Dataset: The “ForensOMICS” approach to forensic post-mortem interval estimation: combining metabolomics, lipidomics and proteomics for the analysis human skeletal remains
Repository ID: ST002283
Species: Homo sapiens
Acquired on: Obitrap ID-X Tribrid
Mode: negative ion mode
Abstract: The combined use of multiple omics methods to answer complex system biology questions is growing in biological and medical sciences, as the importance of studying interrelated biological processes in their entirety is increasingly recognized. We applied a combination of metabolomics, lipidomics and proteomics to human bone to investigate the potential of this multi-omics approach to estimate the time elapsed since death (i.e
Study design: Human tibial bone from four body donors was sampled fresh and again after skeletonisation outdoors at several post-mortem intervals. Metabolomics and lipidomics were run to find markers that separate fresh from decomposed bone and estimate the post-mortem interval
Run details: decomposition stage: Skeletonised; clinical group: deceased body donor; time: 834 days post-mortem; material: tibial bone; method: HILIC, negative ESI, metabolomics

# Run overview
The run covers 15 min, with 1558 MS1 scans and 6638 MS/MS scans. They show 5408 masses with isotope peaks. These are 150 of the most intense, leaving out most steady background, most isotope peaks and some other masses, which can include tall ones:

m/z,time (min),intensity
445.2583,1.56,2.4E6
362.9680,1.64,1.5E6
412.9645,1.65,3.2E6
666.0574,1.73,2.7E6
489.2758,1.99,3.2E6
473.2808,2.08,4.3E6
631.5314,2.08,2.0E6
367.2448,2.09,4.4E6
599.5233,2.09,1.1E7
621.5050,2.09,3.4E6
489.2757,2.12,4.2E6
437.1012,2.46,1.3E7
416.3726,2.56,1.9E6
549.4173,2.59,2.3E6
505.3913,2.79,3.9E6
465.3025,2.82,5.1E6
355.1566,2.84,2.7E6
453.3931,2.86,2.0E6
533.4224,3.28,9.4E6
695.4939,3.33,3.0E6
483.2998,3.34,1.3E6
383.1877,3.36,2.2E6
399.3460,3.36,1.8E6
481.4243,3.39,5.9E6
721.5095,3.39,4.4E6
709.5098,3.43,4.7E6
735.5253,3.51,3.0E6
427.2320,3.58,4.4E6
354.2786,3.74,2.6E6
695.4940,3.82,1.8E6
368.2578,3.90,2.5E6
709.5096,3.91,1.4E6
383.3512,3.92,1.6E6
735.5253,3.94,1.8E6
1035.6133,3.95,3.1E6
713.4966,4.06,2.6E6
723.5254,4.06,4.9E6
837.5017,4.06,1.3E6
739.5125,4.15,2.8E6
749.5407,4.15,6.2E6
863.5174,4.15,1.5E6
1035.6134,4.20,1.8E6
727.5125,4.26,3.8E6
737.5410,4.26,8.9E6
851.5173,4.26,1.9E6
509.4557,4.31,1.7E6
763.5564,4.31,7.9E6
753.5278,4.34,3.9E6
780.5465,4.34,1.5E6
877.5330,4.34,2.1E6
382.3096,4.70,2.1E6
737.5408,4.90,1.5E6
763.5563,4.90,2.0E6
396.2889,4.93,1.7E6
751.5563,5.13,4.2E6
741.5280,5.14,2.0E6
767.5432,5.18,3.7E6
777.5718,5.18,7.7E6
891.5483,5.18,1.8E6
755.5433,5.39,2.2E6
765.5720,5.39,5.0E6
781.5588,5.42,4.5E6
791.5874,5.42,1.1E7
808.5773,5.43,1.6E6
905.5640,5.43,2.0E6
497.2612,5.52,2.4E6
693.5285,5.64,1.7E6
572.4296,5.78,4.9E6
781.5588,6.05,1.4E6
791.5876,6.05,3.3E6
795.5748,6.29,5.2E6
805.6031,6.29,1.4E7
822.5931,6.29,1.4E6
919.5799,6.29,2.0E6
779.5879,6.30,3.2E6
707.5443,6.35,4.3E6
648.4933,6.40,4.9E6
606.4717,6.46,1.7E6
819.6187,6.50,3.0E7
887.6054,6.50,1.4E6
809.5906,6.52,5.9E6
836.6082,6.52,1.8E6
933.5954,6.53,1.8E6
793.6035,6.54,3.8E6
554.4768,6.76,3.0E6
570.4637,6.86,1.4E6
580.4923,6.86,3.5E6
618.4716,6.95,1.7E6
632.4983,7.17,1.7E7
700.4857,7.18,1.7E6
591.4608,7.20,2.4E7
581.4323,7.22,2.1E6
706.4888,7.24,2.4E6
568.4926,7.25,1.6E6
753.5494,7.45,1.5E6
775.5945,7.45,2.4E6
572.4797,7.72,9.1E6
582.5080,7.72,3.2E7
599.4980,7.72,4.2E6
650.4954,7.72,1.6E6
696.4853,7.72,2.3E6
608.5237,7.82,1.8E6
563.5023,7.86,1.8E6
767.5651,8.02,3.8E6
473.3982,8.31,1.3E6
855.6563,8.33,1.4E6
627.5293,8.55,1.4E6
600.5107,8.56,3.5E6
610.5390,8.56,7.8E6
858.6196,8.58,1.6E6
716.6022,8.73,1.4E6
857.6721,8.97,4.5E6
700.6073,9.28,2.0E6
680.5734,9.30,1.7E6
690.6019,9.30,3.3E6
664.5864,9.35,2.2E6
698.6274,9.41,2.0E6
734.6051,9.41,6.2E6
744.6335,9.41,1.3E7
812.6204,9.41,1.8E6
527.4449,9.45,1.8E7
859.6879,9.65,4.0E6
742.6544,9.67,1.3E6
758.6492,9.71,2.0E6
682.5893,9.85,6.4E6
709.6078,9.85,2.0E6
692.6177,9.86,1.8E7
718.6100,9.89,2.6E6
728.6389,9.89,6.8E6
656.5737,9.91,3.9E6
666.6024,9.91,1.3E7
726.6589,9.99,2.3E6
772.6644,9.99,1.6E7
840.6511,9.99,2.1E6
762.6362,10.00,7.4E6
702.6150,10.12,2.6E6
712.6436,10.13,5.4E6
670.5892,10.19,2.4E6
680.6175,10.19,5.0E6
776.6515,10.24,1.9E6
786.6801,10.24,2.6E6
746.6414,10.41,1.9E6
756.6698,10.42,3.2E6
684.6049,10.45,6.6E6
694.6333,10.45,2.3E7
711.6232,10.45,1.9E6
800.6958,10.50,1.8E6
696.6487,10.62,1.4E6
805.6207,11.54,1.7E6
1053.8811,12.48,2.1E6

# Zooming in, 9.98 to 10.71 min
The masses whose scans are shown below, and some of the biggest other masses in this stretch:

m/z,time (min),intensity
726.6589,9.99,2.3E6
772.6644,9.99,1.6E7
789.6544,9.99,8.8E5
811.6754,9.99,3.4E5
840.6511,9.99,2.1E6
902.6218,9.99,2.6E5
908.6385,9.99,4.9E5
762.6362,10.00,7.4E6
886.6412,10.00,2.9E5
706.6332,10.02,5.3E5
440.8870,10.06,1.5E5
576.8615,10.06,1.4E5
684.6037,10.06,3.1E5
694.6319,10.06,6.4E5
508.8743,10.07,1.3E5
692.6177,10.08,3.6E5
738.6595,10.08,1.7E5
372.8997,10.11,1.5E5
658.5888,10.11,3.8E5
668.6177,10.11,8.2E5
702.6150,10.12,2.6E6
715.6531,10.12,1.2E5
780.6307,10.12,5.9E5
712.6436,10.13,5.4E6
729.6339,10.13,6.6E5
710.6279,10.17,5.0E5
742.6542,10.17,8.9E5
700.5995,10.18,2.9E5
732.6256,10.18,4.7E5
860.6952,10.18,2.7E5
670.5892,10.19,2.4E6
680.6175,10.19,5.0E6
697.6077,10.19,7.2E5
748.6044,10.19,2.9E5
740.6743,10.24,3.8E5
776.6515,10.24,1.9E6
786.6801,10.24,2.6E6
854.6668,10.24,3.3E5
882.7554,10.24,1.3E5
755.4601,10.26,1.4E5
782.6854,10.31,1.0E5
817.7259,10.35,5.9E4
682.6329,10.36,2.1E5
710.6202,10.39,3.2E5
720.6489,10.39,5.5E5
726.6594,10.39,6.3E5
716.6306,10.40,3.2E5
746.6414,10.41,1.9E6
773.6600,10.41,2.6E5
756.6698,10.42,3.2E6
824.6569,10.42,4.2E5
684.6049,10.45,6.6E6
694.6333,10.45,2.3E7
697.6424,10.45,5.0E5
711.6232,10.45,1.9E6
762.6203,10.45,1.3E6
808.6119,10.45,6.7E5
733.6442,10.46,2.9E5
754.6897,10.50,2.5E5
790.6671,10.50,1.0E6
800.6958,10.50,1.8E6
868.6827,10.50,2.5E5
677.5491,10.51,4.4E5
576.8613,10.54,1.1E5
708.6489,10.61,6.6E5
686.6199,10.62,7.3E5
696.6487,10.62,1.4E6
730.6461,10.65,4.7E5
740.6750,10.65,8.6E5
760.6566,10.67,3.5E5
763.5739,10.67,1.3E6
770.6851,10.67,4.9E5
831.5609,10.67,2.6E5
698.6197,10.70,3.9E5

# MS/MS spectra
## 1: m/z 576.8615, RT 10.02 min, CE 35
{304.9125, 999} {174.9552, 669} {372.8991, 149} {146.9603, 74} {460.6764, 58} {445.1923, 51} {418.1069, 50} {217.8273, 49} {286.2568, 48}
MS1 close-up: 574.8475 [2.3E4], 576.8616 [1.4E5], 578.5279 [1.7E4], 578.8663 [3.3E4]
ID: Reads as inorganic or metal-containing ion. Estimated probability 0.80.

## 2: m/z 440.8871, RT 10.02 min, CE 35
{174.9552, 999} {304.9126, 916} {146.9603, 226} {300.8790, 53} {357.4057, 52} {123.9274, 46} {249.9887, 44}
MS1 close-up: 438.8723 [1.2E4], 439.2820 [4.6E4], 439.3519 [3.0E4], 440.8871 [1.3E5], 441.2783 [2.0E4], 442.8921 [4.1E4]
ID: Formula candidates: C12H8BrCl2N2O7- 0.09.

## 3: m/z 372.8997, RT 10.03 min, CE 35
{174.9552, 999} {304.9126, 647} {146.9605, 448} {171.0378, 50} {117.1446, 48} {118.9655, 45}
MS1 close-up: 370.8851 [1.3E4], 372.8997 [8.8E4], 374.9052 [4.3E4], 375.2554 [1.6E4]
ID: Reads as inorganic or metal-containing ion. Estimated probability 0.80.

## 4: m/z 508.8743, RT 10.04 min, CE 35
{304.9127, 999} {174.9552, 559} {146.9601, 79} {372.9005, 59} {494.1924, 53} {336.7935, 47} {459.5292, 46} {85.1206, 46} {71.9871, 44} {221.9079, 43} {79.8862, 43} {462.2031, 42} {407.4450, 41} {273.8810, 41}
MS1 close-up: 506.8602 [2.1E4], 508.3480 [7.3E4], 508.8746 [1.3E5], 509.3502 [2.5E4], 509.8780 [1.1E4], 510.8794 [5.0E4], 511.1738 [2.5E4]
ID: Reads as inorganic or metal-containing ion. Estimated probability 0.80.

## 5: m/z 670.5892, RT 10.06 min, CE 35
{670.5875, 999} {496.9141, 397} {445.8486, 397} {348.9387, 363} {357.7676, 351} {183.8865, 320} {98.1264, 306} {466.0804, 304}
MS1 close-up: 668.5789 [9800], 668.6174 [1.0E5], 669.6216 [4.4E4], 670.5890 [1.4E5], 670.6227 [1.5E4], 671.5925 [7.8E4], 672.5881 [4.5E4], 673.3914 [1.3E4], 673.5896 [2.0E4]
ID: Reads as inorganic or metal-containing ion. Estimated probability 0.65.

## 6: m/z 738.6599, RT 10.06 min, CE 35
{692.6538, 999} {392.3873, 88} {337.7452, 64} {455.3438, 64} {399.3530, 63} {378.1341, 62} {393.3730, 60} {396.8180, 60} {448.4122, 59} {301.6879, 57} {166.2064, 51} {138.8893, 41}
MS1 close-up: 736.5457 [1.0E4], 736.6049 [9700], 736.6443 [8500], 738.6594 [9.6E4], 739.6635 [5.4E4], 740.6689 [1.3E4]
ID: Composition C45H88NO6-; not identified further. Estimated probability 1.00.
Peak formulas, by exact mass:
- 692.6538 C44H86NO4- (CH2O2 lost)
- 448.4122 C29H54NO2-
- 393.3730 C26H49O2-
- 392.3873 C26H50NO-

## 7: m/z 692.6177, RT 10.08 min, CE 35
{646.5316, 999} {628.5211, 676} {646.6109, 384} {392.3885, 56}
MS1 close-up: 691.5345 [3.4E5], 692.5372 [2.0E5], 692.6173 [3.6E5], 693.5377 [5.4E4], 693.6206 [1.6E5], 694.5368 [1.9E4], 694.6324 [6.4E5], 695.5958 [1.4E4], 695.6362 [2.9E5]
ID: Composition C43H82NO5-; not identified further. Some main peaks are unassigned, so the spectrum may be mixed.

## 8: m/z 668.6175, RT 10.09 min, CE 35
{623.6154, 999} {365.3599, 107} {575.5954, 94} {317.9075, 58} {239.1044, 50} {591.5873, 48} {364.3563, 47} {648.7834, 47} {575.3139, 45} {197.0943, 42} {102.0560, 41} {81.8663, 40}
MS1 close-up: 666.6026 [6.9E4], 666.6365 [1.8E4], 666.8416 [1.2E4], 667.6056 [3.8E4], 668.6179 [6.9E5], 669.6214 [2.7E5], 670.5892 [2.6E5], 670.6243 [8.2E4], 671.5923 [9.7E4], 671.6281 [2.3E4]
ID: Reads as inorganic or metal-containing ion. Estimated probability 0.80.

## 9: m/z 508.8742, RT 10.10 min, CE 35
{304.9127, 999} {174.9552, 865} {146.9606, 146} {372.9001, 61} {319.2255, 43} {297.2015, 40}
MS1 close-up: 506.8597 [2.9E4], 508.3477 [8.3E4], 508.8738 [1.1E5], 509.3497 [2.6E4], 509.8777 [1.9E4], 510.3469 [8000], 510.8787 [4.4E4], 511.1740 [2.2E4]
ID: Reads as inorganic or metal-containing ion. Estimated probability 0.80. The spectrum may be mixed.

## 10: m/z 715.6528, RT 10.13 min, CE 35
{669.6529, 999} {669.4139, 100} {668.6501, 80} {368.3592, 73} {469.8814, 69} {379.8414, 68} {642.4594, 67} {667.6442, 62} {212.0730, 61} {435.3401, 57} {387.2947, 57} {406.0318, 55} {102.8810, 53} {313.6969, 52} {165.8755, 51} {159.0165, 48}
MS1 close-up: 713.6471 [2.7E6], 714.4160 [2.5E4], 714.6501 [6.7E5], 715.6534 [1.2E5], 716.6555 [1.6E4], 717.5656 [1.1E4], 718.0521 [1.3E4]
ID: Formula candidates: C42H87N2O6- 0.13.

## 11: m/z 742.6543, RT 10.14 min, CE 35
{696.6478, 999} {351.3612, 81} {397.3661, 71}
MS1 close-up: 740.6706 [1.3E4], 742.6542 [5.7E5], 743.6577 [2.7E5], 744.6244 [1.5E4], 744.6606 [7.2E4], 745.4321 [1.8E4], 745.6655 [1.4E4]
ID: Composition C44H88NO7-; not identified further. Estimated probability 1.00. Likely class: Sphingolipids.
Peak formulas, by exact mass:
- 696.6478 C43H86NO5- (CH2O2 lost)
- 397.3661 C25H49O3-
- 351.3612 C24H47O-

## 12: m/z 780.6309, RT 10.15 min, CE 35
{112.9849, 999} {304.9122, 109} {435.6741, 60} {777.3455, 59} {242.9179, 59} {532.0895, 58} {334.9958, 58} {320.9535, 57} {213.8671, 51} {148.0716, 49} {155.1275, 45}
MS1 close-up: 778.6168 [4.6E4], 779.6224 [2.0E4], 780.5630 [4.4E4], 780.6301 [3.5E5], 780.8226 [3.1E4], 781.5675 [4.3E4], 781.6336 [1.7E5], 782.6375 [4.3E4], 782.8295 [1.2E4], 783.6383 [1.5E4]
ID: Composition C44H87NNaO8-; not identified further. Another ion of the same compound would help confirm this. Estimated probability 0.98.
Peak formulas, by exact mass:
- 112.9849 C2H2NaO4-

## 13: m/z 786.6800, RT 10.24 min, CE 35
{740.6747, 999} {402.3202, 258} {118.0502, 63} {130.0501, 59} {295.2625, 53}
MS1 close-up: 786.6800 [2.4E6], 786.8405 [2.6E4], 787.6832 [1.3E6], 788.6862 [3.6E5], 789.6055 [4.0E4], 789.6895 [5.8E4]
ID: Composition C46H92NO8-; not identified further. Estimated probability 0.96. Likely class: Sphingolipids.
Peak formulas, by exact mass:
- 740.6747 C45H90NO6- (CH2O2 lost)
- 402.3202 C22H44NO5-
- 295.2625 C19H35O2-
- 130.0501 C5H8NO3-
- 118.0502 C4H8NO3-

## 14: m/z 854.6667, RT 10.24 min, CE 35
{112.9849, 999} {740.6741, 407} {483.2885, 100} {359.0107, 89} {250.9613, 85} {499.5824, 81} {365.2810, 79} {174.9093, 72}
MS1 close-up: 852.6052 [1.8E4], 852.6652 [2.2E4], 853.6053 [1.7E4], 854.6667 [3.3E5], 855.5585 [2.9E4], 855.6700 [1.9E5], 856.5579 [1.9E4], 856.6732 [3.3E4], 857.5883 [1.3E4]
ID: Appears at about the same time as scan 13, and together they fit one molecule, C45H91NO6, as [M+HCOO]- there and [M+HCOO+HCOONa]- here. The ion is then C47H93NNaO10-.
Peak formulas, by exact mass:
- 740.6741 C45H90NO6-
- 483.2885 C24H44NaO8-
- 112.9849 C2H2NaO4-

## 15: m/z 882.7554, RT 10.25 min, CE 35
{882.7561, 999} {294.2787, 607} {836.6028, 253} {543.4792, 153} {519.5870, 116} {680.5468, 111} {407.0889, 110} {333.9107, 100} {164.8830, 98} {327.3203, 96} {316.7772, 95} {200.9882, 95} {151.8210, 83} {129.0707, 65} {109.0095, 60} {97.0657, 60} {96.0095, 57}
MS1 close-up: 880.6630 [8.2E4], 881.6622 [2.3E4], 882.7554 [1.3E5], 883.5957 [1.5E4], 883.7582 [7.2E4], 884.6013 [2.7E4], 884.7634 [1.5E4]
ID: Unassigned.

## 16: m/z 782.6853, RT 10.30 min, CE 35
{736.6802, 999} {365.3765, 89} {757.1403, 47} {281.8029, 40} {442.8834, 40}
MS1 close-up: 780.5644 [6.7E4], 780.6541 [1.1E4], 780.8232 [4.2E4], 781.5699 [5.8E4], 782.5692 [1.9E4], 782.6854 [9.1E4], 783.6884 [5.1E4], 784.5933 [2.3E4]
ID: Composition C47H92NO7-; not identified further. Estimated probability 0.92.
Peak formulas, by exact mass:
- 736.6802 C46H90NO5- (CH2O2 lost)
- 365.3765 C25H49O-

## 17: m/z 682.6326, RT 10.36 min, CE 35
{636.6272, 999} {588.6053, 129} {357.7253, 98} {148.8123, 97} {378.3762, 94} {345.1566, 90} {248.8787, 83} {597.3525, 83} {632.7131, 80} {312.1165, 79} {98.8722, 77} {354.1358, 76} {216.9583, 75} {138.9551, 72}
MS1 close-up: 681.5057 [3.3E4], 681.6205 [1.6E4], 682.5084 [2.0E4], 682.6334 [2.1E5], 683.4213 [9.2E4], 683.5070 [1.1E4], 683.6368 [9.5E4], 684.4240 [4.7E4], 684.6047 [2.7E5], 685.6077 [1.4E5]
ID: Composition C42H84NO5-; not identified further. Estimated probability 1.00.
Peak formulas, by exact mass:
- 636.6272 C41H82NO3- (CH2O2 lost)
- 588.6053 C40H78NO- (C2H6O4 lost)
- 378.3762 C25H48NO-

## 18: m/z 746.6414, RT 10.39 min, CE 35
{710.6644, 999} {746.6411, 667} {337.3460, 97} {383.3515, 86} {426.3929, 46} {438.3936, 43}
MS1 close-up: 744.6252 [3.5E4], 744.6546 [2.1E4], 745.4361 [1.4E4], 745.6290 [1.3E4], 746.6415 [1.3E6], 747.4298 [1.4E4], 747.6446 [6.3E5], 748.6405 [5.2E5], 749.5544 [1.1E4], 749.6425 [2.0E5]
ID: Lipid Cer 44:0;O4 (C44H89NO5, [M+Cl]-); chains and positions are not fixed. Estimated probability 0.97.
Peak formulas, by exact mass:
- 746.6411 C44H89ClNO5- precursor
- 710.6644 C44H88NO5- (HCl lost)
- 426.3929 C26H52NO3-
- 383.3515 C24H47O3-
- 337.3460 C23H45O-

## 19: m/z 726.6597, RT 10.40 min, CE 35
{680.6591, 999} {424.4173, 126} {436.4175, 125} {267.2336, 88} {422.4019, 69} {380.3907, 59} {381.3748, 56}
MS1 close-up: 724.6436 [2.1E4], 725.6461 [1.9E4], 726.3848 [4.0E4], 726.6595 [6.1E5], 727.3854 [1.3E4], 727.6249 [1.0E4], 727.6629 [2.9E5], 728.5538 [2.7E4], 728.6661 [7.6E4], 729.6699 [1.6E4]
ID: Likely formula C43H87NO4 ([M+HCOO]-, ion C44H88NO6-). Estimated probability 0.96. Likely class: Sphingolipids.
Peak formulas, by exact mass:
- 680.6591 C43H86NO4- (CH2O2 lost)
- 436.4175 C28H54NO2-
- 424.4173 C27H54NO2-
- 422.4019 C27H52NO2-
- 381.3748 C25H49O2-
- 380.3907 C25H50NO-
- 267.2336 C17H31O2-

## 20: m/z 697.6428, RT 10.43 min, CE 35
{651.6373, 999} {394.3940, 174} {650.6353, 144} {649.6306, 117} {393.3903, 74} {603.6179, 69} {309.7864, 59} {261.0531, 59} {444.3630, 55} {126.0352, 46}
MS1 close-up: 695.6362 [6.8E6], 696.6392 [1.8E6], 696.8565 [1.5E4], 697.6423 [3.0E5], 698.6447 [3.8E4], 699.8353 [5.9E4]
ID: Reads as inorganic or metal-containing ion. Estimated probability 0.80.

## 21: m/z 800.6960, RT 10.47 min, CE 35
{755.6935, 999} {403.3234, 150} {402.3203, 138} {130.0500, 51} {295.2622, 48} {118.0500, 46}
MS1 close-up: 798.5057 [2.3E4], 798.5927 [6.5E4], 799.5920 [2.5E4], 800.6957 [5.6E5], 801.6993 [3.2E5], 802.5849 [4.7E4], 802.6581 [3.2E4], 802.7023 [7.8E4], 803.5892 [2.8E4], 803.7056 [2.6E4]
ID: Best ion formula, uncertain: C47H94NO8-. This scan alone may not settle the call. Estimated probability 0.76.
Peak formulas, by exact mass:
- 402.3203 C22H44NO5-
- 295.2622 C19H35O2-
- 130.0500 C5H8NO3-
- 118.0500 C4H8NO3-

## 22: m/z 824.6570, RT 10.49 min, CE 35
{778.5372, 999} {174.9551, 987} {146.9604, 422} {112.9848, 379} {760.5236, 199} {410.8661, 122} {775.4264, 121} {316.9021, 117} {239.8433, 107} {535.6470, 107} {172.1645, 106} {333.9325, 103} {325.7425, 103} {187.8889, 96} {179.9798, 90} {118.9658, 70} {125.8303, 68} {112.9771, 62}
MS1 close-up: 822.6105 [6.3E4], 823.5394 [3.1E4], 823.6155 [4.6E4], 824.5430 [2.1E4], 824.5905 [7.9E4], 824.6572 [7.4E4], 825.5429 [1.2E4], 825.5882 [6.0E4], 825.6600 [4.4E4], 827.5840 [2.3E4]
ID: Appears at about the same time as scan 18, and together they fit one molecule, C44H89NO5, as [M+Cl]- there and [M+CF3COO]- here. Going by this scan only: Composition C46H91NNaO9-; not identified further. Another ion of the same compound would help confirm this. Some main peaks are unassigned, so the spectrum may be mixed. The spectrum may be mixed.

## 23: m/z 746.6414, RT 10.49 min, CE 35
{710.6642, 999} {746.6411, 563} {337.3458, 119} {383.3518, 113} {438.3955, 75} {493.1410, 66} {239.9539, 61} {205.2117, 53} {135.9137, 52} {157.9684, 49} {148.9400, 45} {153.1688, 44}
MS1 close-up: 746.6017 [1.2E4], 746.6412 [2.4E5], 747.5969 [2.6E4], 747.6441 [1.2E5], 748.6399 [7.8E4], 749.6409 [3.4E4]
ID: Losses from the precursor: HCl to 710.6642. Formula candidates: C44H89ClNO5- 0.23.

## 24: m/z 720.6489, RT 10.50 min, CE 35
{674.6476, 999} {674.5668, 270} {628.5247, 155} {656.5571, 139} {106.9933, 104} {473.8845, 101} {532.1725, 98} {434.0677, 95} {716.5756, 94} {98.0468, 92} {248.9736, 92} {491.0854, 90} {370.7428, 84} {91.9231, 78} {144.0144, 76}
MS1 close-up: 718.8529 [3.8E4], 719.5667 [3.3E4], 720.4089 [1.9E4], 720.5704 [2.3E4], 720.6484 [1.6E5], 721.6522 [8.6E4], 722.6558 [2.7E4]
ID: A weak lead: Cer 44:2;O2, C44H85NO3, [M+HCOO]-. Estimated probability 0.67.
Peak formulas, by exact mass:
- 674.6476 C44H84NO3- (CH2O2 lost)

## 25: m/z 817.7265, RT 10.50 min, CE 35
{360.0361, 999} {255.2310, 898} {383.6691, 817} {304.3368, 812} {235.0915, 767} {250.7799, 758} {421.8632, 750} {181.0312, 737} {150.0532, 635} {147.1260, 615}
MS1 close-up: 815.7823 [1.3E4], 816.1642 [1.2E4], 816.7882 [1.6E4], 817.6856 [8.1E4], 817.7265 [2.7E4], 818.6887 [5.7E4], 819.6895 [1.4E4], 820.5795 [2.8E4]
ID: Best ion formula, uncertain: C52H97O6-. This scan alone may not settle the call. Some main peaks are unassigned, so the spectrum may be mixed. The spectrum may be mixed.

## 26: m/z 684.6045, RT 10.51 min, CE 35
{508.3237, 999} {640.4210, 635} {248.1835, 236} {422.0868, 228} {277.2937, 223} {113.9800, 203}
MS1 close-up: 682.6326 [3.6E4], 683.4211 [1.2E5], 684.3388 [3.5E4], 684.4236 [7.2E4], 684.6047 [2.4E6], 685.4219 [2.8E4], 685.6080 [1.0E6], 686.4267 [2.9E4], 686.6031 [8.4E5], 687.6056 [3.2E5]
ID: Best ion formula, uncertain: C42H83ClNO3-. Another ion of the same compound would help confirm this. Some main peaks are unassigned, so the spectrum may be mixed.

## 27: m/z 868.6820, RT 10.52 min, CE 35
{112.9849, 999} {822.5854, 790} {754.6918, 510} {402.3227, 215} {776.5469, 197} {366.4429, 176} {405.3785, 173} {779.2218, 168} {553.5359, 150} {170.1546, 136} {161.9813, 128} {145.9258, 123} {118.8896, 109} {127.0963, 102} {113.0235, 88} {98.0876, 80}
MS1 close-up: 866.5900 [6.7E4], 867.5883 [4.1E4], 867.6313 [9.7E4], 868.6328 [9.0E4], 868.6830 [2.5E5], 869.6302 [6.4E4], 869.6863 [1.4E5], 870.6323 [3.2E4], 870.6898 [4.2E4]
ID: Comes out with scan 21, and together they fit one molecule, C46H93NO6, as [M+HCOO]- there and [M+HCOO+HCOONa]- here. The ion is then C48H95NNaO10-.
Peak formulas, by exact mass:
- 754.6918 C46H92NO6-
- 553.5359 C37H70NaO-
- 402.3227 C22H44NO5-
- 170.1546 C10H20NO-
- 113.0235 C5H5O3-
- 112.9849 C2H2NaO4-

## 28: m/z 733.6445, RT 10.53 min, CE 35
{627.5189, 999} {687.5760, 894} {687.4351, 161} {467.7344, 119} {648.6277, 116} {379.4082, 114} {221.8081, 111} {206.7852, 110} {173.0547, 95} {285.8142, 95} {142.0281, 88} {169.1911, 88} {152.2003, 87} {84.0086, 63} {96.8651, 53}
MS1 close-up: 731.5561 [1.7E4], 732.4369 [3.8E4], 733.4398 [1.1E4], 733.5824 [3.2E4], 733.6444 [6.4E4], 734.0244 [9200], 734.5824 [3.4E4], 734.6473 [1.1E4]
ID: Unassigned.

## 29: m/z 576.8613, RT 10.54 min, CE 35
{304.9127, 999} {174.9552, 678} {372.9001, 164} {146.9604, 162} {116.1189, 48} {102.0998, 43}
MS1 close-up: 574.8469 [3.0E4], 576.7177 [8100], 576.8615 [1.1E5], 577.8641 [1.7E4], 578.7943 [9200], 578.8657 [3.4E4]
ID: Reads as inorganic or metal-containing ion. Estimated probability 0.80.

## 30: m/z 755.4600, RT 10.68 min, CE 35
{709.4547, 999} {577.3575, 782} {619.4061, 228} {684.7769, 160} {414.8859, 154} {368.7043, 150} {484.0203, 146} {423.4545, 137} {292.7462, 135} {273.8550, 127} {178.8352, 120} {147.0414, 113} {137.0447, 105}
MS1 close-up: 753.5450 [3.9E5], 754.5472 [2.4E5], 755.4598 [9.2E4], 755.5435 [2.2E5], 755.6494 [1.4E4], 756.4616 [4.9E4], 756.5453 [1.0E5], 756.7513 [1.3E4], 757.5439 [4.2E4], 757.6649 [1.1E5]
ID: Losses from the precursor: CH2O2 to 709.4547. Formula candidates: C40H67O13- 0.58. Under C40H67O13-: fragments: 709.4547 C39H65O11-, 619.4061 C32H59O11-, 577.3575 C29H53O11-, 423.4545 C29H59O-, 137.0447 C4H9O5-. The spectrum may be mixed.

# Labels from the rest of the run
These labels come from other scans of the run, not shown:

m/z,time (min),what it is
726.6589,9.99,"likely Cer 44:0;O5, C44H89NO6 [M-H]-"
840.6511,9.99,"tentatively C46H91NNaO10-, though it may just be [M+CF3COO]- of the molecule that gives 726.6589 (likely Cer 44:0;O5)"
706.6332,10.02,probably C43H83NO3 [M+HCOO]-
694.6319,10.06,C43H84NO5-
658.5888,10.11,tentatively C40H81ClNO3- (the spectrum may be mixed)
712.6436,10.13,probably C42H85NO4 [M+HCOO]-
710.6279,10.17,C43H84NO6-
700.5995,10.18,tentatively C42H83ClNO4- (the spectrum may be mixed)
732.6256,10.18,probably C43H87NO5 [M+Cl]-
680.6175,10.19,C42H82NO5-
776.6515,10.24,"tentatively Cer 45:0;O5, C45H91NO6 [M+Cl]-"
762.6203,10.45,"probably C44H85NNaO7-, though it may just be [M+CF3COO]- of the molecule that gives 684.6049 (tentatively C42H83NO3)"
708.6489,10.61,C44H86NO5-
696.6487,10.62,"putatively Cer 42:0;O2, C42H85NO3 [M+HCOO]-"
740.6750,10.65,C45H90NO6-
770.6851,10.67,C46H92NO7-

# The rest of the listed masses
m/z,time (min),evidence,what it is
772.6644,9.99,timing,probably [M+HCOO]- of the molecule that gives 726.6589 (likely Cer 44:0;O5)
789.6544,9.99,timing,probably [M+NO3]- of the molecule that gives 726.6589 (likely Cer 44:0;O5)
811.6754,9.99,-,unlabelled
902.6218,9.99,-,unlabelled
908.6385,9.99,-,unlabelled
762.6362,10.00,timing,probably [M+Cl]- of the molecule that gives 726.6589 (likely Cer 44:0;O5)
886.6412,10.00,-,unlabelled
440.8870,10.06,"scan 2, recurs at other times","unlabelled (perhaps background, or a peak's tail)"
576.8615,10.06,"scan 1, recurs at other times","probably an inorganic or metal-containing ion (perhaps background, or a peak's tail)"
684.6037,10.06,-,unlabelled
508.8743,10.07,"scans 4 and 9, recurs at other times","probably an inorganic or metal-containing ion (perhaps background, or a peak's tail)"
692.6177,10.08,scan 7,probably C43H82NO5- (the spectrum may be mixed)
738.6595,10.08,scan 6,C45H88NO6-
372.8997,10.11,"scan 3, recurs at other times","probably an inorganic or metal-containing ion (perhaps background, or a peak's tail)"
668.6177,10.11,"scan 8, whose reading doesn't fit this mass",unlabelled
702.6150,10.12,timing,probably [M+Cl]- of the molecule that gives 712.6436 (C42H85NO4)
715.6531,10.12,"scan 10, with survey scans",probably an isotope peak of 712.6436
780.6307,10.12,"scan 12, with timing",probably [M+HCOO+HCOONa]- of the molecule that gives 712.6436 (C42H85NO4)
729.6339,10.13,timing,probably [M+NO3]- of the molecule that gives 712.6436 (C42H85NO4)
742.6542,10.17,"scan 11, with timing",probably [M+HCOO]- of the molecule that gives 732.6256 (C43H87NO5)
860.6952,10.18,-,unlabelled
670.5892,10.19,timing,probably [M+Cl]- of the molecule that gives 680.6175 (C41H81NO3)
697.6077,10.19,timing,probably [M+NO3]- of the molecule that gives 680.6175 (C41H81NO3)
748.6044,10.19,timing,probably [M+HCOO+HCOONa]- of the molecule that gives 680.6175 (C41H81NO3)
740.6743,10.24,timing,probably [M-H]- of the molecule that gives 776.6515 (tentatively Cer 45:0;O5)
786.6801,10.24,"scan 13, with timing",probably [M+HCOO]- of the molecule that gives 776.6515 (tentatively Cer 45:0;O5)
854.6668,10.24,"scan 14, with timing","probably C47H93NNaO10-, though it may just be [M+CF3COO]- of the molecule that gives 776.6515 (tentatively Cer 45:0;O5)"
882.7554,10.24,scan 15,unlabelled
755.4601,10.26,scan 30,unlabelled
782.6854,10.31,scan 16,C47H92NO7-
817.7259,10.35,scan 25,tentatively C52H97O6- (the spectrum may be mixed)
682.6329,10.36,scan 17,C42H84NO5-
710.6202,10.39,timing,probably [M+Cl]- of the molecule that gives 720.6489 (tentatively Cer 44:2;O2)
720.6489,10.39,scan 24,"tentatively Cer 44:2;O2, C44H85NO3 [M+HCOO]-"
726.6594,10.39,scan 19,probably C43H87NO4 [M+HCOO]-
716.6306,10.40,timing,probably [M+Cl]- of the molecule that gives 726.6594 (C43H87NO4)
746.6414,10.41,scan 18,"Cer 44:0;O4, C44H89NO5 [M+Cl]-"
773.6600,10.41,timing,probably [M+NO3]- of the molecule that gives 746.6414 (Cer 44:0;O4)
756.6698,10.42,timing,probably [M+HCOO]- of the molecule that gives 746.6414 (Cer 44:0;O4)
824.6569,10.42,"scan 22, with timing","probably C46H91NNaO9- (the spectrum may be mixed), though it may just be [M+CF3COO]- of the molecule that gives 746.6414 (Cer 44:0;O4)"
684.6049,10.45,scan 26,"tentatively C42H83ClNO3- (the spectrum may be mixed), which with 694.6333 and 711.6232 fits [M+Cl]- of C42H83NO3"
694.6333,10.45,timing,probably [M+HCOO]- of the molecule that gives 684.6049 (tentatively C42H83NO3)
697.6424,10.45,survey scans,probably an isotope peak of 694.6333
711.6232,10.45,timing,probably [M+NO3]- of the molecule that gives 684.6049 (tentatively C42H83NO3)
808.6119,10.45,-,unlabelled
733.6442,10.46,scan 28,unlabelled
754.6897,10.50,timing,probably [M-H]- of the molecule that gives 800.6958 (tentatively C46H93NO6)
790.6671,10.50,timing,probably [M+Cl]- of the molecule that gives 800.6958 (tentatively C46H93NO6)
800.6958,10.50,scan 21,"tentatively C47H94NO8-, which with 754.6897, 790.6671 and 868.6827 fits [M+HCOO]- of C46H93NO6"
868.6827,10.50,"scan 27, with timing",probably [M+HCOO+HCOONa]- of the molecule that gives 800.6958 (tentatively C46H93NO6)
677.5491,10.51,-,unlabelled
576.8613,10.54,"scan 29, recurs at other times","probably an inorganic or metal-containing ion (perhaps background, or a peak's tail)"
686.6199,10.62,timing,probably [M+Cl]- of the molecule that gives 696.6487 (putatively Cer 42:0;O2)
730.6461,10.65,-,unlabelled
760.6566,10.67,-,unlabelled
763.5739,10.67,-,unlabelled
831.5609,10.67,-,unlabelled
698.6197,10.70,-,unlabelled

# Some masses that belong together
- At 9.99 min, 4 masses probably come from one molecule, likely Cer 44:0;O5 (C44H89NO6): 726.6589 [M-H]-, 772.6644 [M+HCOO]-, 762.6362 [M+Cl]- and 789.6544 [M+NO3]-.
- At 10.13 min, 4 masses probably come from one molecule, C42H85NO4: 712.6436 [M+HCOO]-, 702.6150 [M+Cl]-, 729.6339 [M+NO3]- and 780.6307 [M+HCOO+HCOONa]-.
- At 10.18 min, 2 masses probably come from one molecule, C43H87NO5: 732.6256 [M+Cl]- and 742.6542 [M+HCOO]-.
- At 10.19 min, 4 masses probably come from one molecule, C41H81NO3: 680.6175 [M+HCOO]-, 670.5892 [M+Cl]-, 697.6077 [M+NO3]- and 748.6044 [M+HCOO+HCOONa]-.
- At 10.24 min, 3 masses probably come from one molecule, tentatively Cer 45:0;O5 (C45H91NO6): 776.6515 [M+Cl]-, 740.6743 [M-H]- and 786.6801 [M+HCOO]-.
- At 10.39 min, 2 masses probably come from one molecule, tentatively Cer 44:2;O2 (C44H85NO3): 720.6489 [M+HCOO]- and 710.6202 [M+Cl]-.
- At 10.39 min, 2 masses probably come from one molecule, C43H87NO4: 726.6594 [M+HCOO]- and 716.6306 [M+Cl]-.
- At 10.41 min, 3 masses probably come from one molecule, Cer 44:0;O4 (C44H89NO5): 746.6414 [M+Cl]-, 756.6698 [M+HCOO]- and 773.6600 [M+NO3]-.
- At 10.45 min, 3 masses probably come from one molecule, C42H83NO3: 684.6049 [M+Cl]-, 694.6333 [M+HCOO]- and 711.6232 [M+NO3]-.
- At 10.50 min, 4 masses probably come from one molecule, C46H93NO6: 800.6958 [M+HCOO]-, 754.6897 [M-H]-, 790.6671 [M+Cl]- and 868.6827 [M+HCOO+HCOONa]-.
- At 10.62 min, 2 masses probably come from one molecule, putatively Cer 42:0;O2 (C42H85NO3): 696.6487 [M+HCOO]- and 686.6199 [M+Cl]-.